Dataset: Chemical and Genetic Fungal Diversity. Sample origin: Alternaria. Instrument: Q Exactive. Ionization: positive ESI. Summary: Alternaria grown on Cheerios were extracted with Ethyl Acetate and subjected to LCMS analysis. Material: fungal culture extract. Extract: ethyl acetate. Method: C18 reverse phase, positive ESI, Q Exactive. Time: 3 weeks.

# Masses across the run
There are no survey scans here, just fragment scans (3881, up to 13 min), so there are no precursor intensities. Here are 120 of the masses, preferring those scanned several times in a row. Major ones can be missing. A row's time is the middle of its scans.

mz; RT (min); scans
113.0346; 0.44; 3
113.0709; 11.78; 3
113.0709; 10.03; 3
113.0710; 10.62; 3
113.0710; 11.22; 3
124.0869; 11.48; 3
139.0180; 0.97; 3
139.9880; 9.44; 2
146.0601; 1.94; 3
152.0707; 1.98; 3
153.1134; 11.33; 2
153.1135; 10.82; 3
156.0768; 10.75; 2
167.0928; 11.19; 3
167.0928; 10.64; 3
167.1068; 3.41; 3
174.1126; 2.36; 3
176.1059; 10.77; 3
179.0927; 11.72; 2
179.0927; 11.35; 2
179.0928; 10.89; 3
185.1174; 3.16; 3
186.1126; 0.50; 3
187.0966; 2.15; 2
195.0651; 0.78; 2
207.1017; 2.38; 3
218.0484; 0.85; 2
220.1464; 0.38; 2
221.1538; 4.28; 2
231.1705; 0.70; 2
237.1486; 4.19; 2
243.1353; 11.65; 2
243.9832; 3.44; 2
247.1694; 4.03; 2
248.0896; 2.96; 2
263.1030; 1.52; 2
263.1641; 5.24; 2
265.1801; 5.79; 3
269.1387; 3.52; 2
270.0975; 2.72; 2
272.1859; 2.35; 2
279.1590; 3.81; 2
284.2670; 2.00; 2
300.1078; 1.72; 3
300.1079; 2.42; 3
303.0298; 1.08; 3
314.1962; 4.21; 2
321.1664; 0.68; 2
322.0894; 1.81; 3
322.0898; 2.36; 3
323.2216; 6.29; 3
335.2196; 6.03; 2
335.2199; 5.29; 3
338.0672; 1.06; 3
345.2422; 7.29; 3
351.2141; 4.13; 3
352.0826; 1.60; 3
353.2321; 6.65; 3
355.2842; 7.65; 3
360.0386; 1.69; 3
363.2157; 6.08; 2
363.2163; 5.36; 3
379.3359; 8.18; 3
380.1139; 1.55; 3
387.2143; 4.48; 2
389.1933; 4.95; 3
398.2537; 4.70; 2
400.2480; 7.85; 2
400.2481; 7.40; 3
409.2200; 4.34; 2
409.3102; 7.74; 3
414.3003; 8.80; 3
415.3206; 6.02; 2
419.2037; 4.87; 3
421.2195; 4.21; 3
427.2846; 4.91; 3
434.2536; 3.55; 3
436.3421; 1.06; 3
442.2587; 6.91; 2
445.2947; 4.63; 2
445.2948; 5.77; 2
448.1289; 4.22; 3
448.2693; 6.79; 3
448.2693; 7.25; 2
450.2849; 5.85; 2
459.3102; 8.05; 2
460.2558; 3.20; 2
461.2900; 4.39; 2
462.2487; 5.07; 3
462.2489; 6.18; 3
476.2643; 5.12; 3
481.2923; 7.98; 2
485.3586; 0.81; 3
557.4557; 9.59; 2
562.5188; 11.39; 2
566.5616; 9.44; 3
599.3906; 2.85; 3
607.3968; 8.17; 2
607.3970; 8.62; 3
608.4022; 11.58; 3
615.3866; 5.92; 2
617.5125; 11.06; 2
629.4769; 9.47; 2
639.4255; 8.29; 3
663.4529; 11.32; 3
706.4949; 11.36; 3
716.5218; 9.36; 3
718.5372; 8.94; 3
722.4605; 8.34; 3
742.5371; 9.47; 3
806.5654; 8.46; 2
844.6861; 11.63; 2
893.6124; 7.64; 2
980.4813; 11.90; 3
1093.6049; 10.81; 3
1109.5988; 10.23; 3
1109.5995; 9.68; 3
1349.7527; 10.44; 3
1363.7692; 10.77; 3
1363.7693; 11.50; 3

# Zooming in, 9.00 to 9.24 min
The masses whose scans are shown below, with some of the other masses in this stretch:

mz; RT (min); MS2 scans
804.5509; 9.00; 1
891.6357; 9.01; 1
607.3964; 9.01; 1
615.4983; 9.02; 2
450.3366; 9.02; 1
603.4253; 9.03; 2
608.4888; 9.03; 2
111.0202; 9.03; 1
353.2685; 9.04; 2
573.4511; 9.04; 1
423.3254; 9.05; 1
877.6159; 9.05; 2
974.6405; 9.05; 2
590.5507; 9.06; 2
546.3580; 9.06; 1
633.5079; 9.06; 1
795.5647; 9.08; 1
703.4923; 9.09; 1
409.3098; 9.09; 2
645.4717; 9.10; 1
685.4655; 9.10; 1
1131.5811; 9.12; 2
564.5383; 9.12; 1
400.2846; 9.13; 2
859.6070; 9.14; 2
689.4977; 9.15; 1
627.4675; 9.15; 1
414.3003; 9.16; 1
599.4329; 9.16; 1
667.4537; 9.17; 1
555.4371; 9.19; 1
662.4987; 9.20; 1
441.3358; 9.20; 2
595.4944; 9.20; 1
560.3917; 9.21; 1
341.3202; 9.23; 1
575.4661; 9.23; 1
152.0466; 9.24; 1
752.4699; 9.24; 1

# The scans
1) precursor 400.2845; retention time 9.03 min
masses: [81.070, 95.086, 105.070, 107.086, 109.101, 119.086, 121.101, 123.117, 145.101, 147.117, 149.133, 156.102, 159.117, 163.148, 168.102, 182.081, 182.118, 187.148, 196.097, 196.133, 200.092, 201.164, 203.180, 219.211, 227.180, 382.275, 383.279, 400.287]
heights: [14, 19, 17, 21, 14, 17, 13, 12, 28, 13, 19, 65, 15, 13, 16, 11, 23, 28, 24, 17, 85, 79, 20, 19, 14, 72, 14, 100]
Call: Likely formula C25H37NO3 ([M+H]+, ion C25H38NO3+).
Fragment ions:
400.287: precursor
382.275: C25H36NO2+ loss of H2O
227.180: C17H23+
219.211: C16H27+
203.180: C15H23+
201.164: C15H21+
196.133: C11H18NO2+
196.097: C10H14NO3+
187.148: C14H19+
182.118: C10H16NO2+
182.081: C9H12NO3+
168.102: C9H14NO2+
163.148: C12H19+
159.117: C12H15+
156.102: C8H14NO2+
149.133: C11H17+
147.117: C11H15+
145.101: C11H13+
123.117: C9H15+
119.086: C9H11+
109.101: C8H13+
107.086: C8H11+
105.070: C8H9+
95.086: C7H11+
81.070: C6H9+
Chance of each structure for C25H37NO3 [M+H]+:
0.42 CC=C(C)C1C(C)=CC2CCCC(C)C2C1C(=O)C1=C(O)C(C(C)C)N(C)C1=O
0.04 CC=C(C)C1C(C)=CC2CCCC(C)C2C1C(O)=C1C(=O)NC(C(C)CC)C1=O (in silico)
0.54 none of these

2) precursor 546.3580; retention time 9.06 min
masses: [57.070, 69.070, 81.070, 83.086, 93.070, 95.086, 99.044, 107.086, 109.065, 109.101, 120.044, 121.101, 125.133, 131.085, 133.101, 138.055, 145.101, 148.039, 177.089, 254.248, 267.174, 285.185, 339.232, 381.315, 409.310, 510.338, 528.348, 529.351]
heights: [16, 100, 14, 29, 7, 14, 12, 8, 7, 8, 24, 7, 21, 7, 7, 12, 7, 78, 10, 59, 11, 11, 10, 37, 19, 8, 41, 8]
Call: Precursor ion composition C35H48NO4+; no structure assigned.
Fragment ions:
528.348: C35H46NO3+ loss of H2O
510.338: C35H44NO2+ loss of 2 H2O
409.310: C28H41O2+
381.315: C27H41O+
339.232: C23H31O2+
285.185: C19H25O2+
267.174: C19H23O+
254.248: C16H32NO+
148.039: C8H6NO2+
145.101: C11H13+
138.055: C7H8NO2+
131.085: C10H11+
125.133: C9H17+
120.044: C7H6NO+
109.101: C8H13+
109.065: C7H9O+
107.086: C8H11+
99.044: C5H7O2+
95.086: C7H11+
93.070: C7H9+
83.086: C6H11+
81.070: C6H9+
69.070: C5H9+
57.070: C4H9+

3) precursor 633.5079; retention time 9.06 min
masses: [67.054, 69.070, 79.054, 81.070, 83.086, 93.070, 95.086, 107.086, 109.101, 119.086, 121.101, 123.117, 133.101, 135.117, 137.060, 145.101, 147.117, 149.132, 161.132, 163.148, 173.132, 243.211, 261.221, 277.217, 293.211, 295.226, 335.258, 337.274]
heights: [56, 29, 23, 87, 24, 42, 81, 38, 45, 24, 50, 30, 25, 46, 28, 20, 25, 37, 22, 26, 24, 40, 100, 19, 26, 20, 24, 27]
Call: Best ion formula, uncertain: C39H69O6+.
Fragment ions:
337.274: C21H37O3+
335.258: C21H35O3+
295.226: C18H31O3+
293.211: C18H29O3+
277.217: C18H29O2+
261.221: C18H29O+
243.211: C18H27+
173.132: C13H17+
163.148: C12H19+
161.132: C12H17+
149.132: C11H17+
147.117: C11H15+
145.101: C11H13+
137.060: C8H9O2+
135.117: C10H15+
123.117: C9H15+
119.086: C9H11+
109.101: C8H13+
107.086: C8H11+
95.086: C7H11+
93.070: C7H9+
83.086: C6H11+
81.070: C6H9+
79.054: C6H7+
69.070: C5H9+
67.054: C5H7+

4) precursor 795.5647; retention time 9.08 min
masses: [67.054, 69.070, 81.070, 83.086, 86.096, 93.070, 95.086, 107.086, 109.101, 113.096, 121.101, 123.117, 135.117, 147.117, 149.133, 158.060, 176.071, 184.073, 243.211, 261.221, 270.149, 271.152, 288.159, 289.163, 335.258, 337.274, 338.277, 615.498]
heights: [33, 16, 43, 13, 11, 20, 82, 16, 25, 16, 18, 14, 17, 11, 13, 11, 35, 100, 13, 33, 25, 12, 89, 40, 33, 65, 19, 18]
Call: Best ion formula, uncertain: C42H81N2NaO8P+. Another ion of the same compound would help confirm this.
Fragment ions:
288.159: C17H22NO3+
270.149: C17H20NO2+
261.221: C18H29O+
243.211: C18H27+
176.071: C10H10NO2+
158.060: C10H8NO+
149.133: C11H17+
147.117: C11H15+
135.117: C10H15+
123.117: C9H15+
113.096: C7H13O+
109.101: C8H13+
107.086: C8H11+
95.086: C7H11+
93.070: C7H9+
86.096: C5H12N+
83.086: C6H11+
81.070: C6H9+
69.070: C5H9+
67.054: C5H7+

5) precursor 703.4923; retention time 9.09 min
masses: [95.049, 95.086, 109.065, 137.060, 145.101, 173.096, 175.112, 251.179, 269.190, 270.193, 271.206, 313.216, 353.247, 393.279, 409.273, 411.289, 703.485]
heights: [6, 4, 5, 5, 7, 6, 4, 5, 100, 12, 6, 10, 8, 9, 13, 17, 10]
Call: Candidate ion formulas, none certain: C45H67O6+ 0.66. If right, neutral C45H66O6, [M+H]+. Under C45H67O6+: fragments: 411.289 C27H39O3+, 409.273 C27H37O3+, 393.279 C27H37O2+, 353.247 C24H33O2+, 313.216 C21H29O2+, 271.206 C19H27O+, 269.190 C19H25O+, 251.179 C19H23+, 175.112 C12H15O+, 173.096 C12H13O+, 145.101 C11H13+, 137.060 C8H9O2+, 109.065 C7H9O+, 95.086 C7H11+, 95.049 C6H7O+.

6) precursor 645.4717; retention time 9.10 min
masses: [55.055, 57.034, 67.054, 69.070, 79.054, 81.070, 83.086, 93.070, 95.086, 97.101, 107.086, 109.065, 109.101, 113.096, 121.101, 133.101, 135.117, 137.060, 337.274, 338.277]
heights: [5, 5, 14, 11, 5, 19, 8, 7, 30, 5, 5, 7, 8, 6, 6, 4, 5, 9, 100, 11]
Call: Best ion formula, uncertain: C39H65O7+.
Fragment ions:
337.274: C21H37O3+
137.060: C8H9O2+
135.117: C10H15+
113.096: C7H13O+
109.101: C8H13+
109.065: C7H9O+
107.086: C8H11+
97.101: C7H13+
95.086: C7H11+
93.070: C7H9+
83.086: C6H11+
81.070: C6H9+
79.054: C6H7+
69.070: C5H9+
67.054: C5H7+
57.034: C3H5O+
55.055: C4H7+

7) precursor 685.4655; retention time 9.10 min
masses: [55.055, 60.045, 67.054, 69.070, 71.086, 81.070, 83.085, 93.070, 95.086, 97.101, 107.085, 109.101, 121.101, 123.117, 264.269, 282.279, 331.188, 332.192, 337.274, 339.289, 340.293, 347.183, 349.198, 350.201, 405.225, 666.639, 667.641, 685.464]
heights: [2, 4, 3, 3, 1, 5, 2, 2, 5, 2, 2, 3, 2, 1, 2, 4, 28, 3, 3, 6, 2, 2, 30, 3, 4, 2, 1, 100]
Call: Best ion formula, uncertain: C39H66NaO8+. Another ion of the same compound would help confirm this.
Fragment ions:
685.464: precursor
405.225: C21H34NaO6+
349.198: C18H30NaO5+
347.183: C18H28NaO5+
339.289: C21H39O3+
337.274: C21H37O3+
331.188: C18H28NaO4+
123.117: C9H15+
109.101: C8H13+
107.085: C8H11+
97.101: C7H13+
95.086: C7H11+
93.070: C7H9+
83.085: C6H11+
81.070: C6H9+
71.086: C5H11+
69.070: C5H9+
67.054: C5H7+
55.055: C4H7+

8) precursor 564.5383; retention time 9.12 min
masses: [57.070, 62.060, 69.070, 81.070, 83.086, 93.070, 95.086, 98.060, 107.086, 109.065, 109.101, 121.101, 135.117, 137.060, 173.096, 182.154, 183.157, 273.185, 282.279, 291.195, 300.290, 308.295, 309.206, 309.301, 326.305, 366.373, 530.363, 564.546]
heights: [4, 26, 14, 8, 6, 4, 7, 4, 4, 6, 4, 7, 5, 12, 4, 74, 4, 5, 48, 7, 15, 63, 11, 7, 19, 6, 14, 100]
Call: By mass alone: 137.060 C8H9O2+, 135.117 C10H15+, 109.101 C8H13+, 109.065 C7H9O+, 107.086 C8H11+, 98.060 C5H8NO+, 95.086 C7H11+, 93.070 C7H9+, 83.086 C6H11+, 81.070 C6H9+, 69.070 C5H9+, 62.060 C2H8NO+, 57.070 C4H9+.

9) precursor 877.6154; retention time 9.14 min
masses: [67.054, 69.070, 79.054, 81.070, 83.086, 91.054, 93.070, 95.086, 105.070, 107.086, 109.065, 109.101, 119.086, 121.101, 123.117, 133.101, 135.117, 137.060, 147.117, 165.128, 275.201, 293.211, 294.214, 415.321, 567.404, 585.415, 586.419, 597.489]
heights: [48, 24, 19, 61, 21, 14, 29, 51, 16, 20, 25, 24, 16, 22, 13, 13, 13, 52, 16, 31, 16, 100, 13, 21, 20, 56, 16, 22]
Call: By mass alone: 165.128 C11H17O+, 147.117 C11H15+, 137.060 C8H9O2+, 135.117 C10H15+, 123.117 C9H15+, 119.086 C9H11+, 109.101 C8H13+, 109.065 C7H9O+, 107.086 C8H11+, 105.070 C8H9+, 95.086 C7H11+, 93.070 C7H9+, 91.054 C7H7+, 83.086 C6H11+, 81.070 C6H9+, 79.054 C6H7+, 69.070 C5H9+, 67.054 C5H7+.

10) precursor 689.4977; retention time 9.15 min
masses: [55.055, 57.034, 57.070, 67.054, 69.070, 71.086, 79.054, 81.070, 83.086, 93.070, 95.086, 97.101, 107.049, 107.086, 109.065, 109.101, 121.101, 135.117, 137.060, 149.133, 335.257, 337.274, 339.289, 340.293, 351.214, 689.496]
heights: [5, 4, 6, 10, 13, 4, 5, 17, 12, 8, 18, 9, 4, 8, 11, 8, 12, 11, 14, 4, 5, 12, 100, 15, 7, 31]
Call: Best ion formula, uncertain: C39H70NaO8+. Another ion of the same compound would help confirm this.
Fragment ions:
689.496: precursor
351.214: C18H32NaO5+
339.289: C21H39O3+
337.274: C21H37O3+
335.257: C21H35O3+
149.133: C11H17+
137.060: C8H9O2+
135.117: C10H15+
109.101: C8H13+
109.065: C7H9O+
107.086: C8H11+
107.049: C7H7O+
97.101: C7H13+
95.086: C7H11+
93.070: C7H9+
83.086: C6H11+
81.070: C6H9+
79.054: C6H7+
71.086: C5H11+
69.070: C5H9+
67.054: C5H7+
57.070: C4H9+
57.034: C3H5O+
55.055: C4H7+

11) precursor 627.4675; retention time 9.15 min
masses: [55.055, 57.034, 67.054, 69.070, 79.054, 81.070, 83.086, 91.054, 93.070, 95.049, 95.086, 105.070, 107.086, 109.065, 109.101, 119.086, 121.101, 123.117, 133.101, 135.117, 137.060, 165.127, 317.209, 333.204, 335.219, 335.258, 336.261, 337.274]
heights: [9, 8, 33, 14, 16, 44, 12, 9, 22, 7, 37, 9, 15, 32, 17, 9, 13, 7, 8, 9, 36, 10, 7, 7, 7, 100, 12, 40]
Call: Candidate ion formulas, none certain: C32H67O11+ 0.70. If right, neutral C32H66O11, [M+H]+. Under C32H67O11+: fragment formulas: 337.274 C21H37O3+, 335.258 C21H35O3+, 165.127 C11H17O+, 137.060 C8H9O2+, 135.117 C10H15+, 123.117 C9H15+, 119.086 C9H11+, 109.101 C8H13+, 109.065 C7H9O+, 107.086 C8H11+, 105.070 C8H9+, 95.086 C7H11+, 95.049 C6H7O+, 93.070 C7H9+, 91.054 C7H7+, 83.086 C6H11+, 81.070 C6H9+, 79.054 C6H7+, 69.070 C5H9+, 67.054 C5H7+, 57.034 C3H5O+, 55.055 C4H7+.

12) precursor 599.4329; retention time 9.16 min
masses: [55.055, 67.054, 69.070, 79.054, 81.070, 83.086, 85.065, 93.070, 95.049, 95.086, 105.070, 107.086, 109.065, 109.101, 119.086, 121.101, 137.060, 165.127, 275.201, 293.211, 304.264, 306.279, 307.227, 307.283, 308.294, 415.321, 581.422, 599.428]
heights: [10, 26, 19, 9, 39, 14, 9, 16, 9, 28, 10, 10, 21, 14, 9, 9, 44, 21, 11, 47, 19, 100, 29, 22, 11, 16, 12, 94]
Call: Best ion formula, uncertain: C37H59O6+. Another ion of the same compound would help confirm this.
Fragment ions:
599.428: precursor
581.422: C37H57O5+ loss of H2O
415.321: C27H43O3+
307.227: C19H31O3+
293.211: C18H29O3+
275.201: C18H27O2+
165.127: C11H17O+
137.060: C8H9O2+
119.086: C9H11+
109.101: C8H13+
109.065: C7H9O+
107.086: C8H11+
105.070: C8H9+
95.086: C7H11+
95.049: C6H7O+
93.070: C7H9+
85.065: C5H9O+
83.086: C6H11+
81.070: C6H9+
79.054: C6H7+
69.070: C5H9+
67.054: C5H7+
55.055: C4H7+

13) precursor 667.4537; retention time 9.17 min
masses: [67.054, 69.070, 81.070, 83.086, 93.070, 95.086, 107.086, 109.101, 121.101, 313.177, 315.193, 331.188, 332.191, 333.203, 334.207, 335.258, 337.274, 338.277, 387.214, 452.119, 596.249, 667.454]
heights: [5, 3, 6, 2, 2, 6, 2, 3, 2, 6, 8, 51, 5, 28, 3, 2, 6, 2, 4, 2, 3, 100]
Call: By mass alone: 109.101 C8H13+, 95.086 C7H11+, 81.070 C6H9+, 69.070 C5H9+, 67.054 C5H7+.

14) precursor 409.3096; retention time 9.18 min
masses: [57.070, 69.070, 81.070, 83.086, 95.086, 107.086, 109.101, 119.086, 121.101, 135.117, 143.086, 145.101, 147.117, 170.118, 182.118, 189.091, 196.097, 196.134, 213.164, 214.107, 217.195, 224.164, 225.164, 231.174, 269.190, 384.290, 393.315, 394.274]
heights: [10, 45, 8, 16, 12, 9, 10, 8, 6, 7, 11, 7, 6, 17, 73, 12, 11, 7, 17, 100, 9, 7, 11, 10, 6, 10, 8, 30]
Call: The ion is C28H41O2+. A better scan would help confirm this. Much of the strong signal is not assigned to this ion.

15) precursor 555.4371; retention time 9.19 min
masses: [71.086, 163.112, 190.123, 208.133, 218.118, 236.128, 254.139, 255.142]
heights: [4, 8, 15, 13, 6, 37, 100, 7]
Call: Best ion formula, uncertain: C31H59N2O6+.
Fragment ions:
254.139: C13H20NO4+
236.128: C13H18NO3+
218.118: C13H16NO2+
208.133: C12H18NO2+
190.123: C12H16NO+
163.112: C11H15O+
71.086: C5H11+

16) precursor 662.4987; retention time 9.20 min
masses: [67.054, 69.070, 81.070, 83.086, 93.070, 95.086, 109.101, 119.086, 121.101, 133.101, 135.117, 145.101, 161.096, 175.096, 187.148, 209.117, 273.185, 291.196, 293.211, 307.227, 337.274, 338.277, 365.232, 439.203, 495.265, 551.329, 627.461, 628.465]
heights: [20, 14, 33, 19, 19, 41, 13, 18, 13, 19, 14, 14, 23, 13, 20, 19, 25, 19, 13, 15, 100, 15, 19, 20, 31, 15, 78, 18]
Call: Best ion formula, uncertain: C39H68NO7+. Another ion of the same compound would help confirm this.
Fragment ions:
627.461: C39H63O6+ loss of H2O + NH3
365.232: C21H33O5+
337.274: C21H37O3+
307.227: C19H31O3+
293.211: C18H29O3+
291.196: C18H27O3+
273.185: C18H25O2+
209.117: C12H17O3+
187.148: C14H19+
175.096: C8H15O4+
161.096: C11H13O+
145.101: C11H13+
135.117: C10H15+
119.086: C9H11+
109.101: C8H13+
95.086: C7H11+
93.070: C7H9+
83.086: C6H11+
81.070: C6H9+
69.070: C5H9+
67.054: C5H7+

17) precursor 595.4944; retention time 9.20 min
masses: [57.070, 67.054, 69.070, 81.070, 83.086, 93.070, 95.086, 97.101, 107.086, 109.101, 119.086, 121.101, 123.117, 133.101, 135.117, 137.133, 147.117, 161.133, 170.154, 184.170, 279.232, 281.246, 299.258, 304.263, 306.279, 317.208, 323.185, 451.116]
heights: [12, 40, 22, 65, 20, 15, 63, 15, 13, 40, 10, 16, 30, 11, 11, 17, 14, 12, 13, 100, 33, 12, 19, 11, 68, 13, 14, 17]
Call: Likely formula C36H66O6 ([M+H]+, ion C36H67O6+).
Fragment ions:
323.185: C18H27O5+
299.258: C18H35O3+
279.232: C18H31O2+
161.133: C12H17+
147.117: C11H15+
137.133: C10H17+
135.117: C10H15+
123.117: C9H15+
119.086: C9H11+
109.101: C8H13+
107.086: C8H11+
97.101: C7H13+
95.086: C7H11+
93.070: C7H9+
83.086: C6H11+
81.070: C6H9+
69.070: C5H9+
67.054: C5H7+
57.070: C4H9+

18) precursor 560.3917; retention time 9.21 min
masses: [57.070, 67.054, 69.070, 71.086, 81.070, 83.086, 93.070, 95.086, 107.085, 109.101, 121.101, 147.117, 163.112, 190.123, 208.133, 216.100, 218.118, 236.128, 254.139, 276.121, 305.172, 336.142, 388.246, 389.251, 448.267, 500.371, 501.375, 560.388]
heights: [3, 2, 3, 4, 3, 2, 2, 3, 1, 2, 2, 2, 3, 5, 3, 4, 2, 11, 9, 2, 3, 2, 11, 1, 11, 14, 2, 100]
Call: Mass differences fit C2H4O2 to 500.371. By mass alone: 163.112 C11H15O+, 147.117 C11H15+, 109.101 C8H13+, 107.085 C8H11+, 95.086 C7H11+, 93.070 C7H9+, 83.086 C6H11+, 81.070 C6H9+, 71.086 C5H11+, 69.070 C5H9+, 67.054 C5H7+, 57.070 C4H9+.

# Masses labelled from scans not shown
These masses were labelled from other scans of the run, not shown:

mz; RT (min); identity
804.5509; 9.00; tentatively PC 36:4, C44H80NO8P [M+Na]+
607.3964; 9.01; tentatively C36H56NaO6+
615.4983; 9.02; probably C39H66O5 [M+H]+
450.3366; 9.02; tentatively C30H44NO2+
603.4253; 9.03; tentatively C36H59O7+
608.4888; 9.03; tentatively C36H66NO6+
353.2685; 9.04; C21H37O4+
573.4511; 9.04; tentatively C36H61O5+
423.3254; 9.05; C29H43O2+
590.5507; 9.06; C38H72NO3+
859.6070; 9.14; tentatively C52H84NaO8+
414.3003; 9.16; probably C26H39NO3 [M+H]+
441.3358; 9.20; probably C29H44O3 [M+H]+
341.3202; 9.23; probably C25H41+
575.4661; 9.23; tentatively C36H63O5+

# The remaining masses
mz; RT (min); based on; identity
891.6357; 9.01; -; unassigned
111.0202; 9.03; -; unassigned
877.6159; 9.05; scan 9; unassigned
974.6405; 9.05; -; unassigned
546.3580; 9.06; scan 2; C35H48NO4+
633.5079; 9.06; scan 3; tentatively C39H69O6+
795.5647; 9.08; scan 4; tentatively C42H81N2NaO8P+
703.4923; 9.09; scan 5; unassigned
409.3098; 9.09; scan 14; probably C28H41O2+ (the spectrum may be mixed)
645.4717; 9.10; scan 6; tentatively C39H65O7+
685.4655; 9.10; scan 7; tentatively C39H66NaO8+
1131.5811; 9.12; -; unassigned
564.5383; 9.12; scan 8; unassigned
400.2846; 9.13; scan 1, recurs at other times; probably C25H37NO3 [M+H]+ (perhaps background, or a peak's tail)
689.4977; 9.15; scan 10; tentatively C39H70NaO8+
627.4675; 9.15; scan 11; unassigned
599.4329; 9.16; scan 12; tentatively C37H59O6+
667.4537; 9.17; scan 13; unassigned
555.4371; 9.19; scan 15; tentatively C31H59N2O6+
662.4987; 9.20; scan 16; tentatively C39H68NO7+
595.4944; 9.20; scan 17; probably C36H66O6 [M+H]+
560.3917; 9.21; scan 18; unassigned
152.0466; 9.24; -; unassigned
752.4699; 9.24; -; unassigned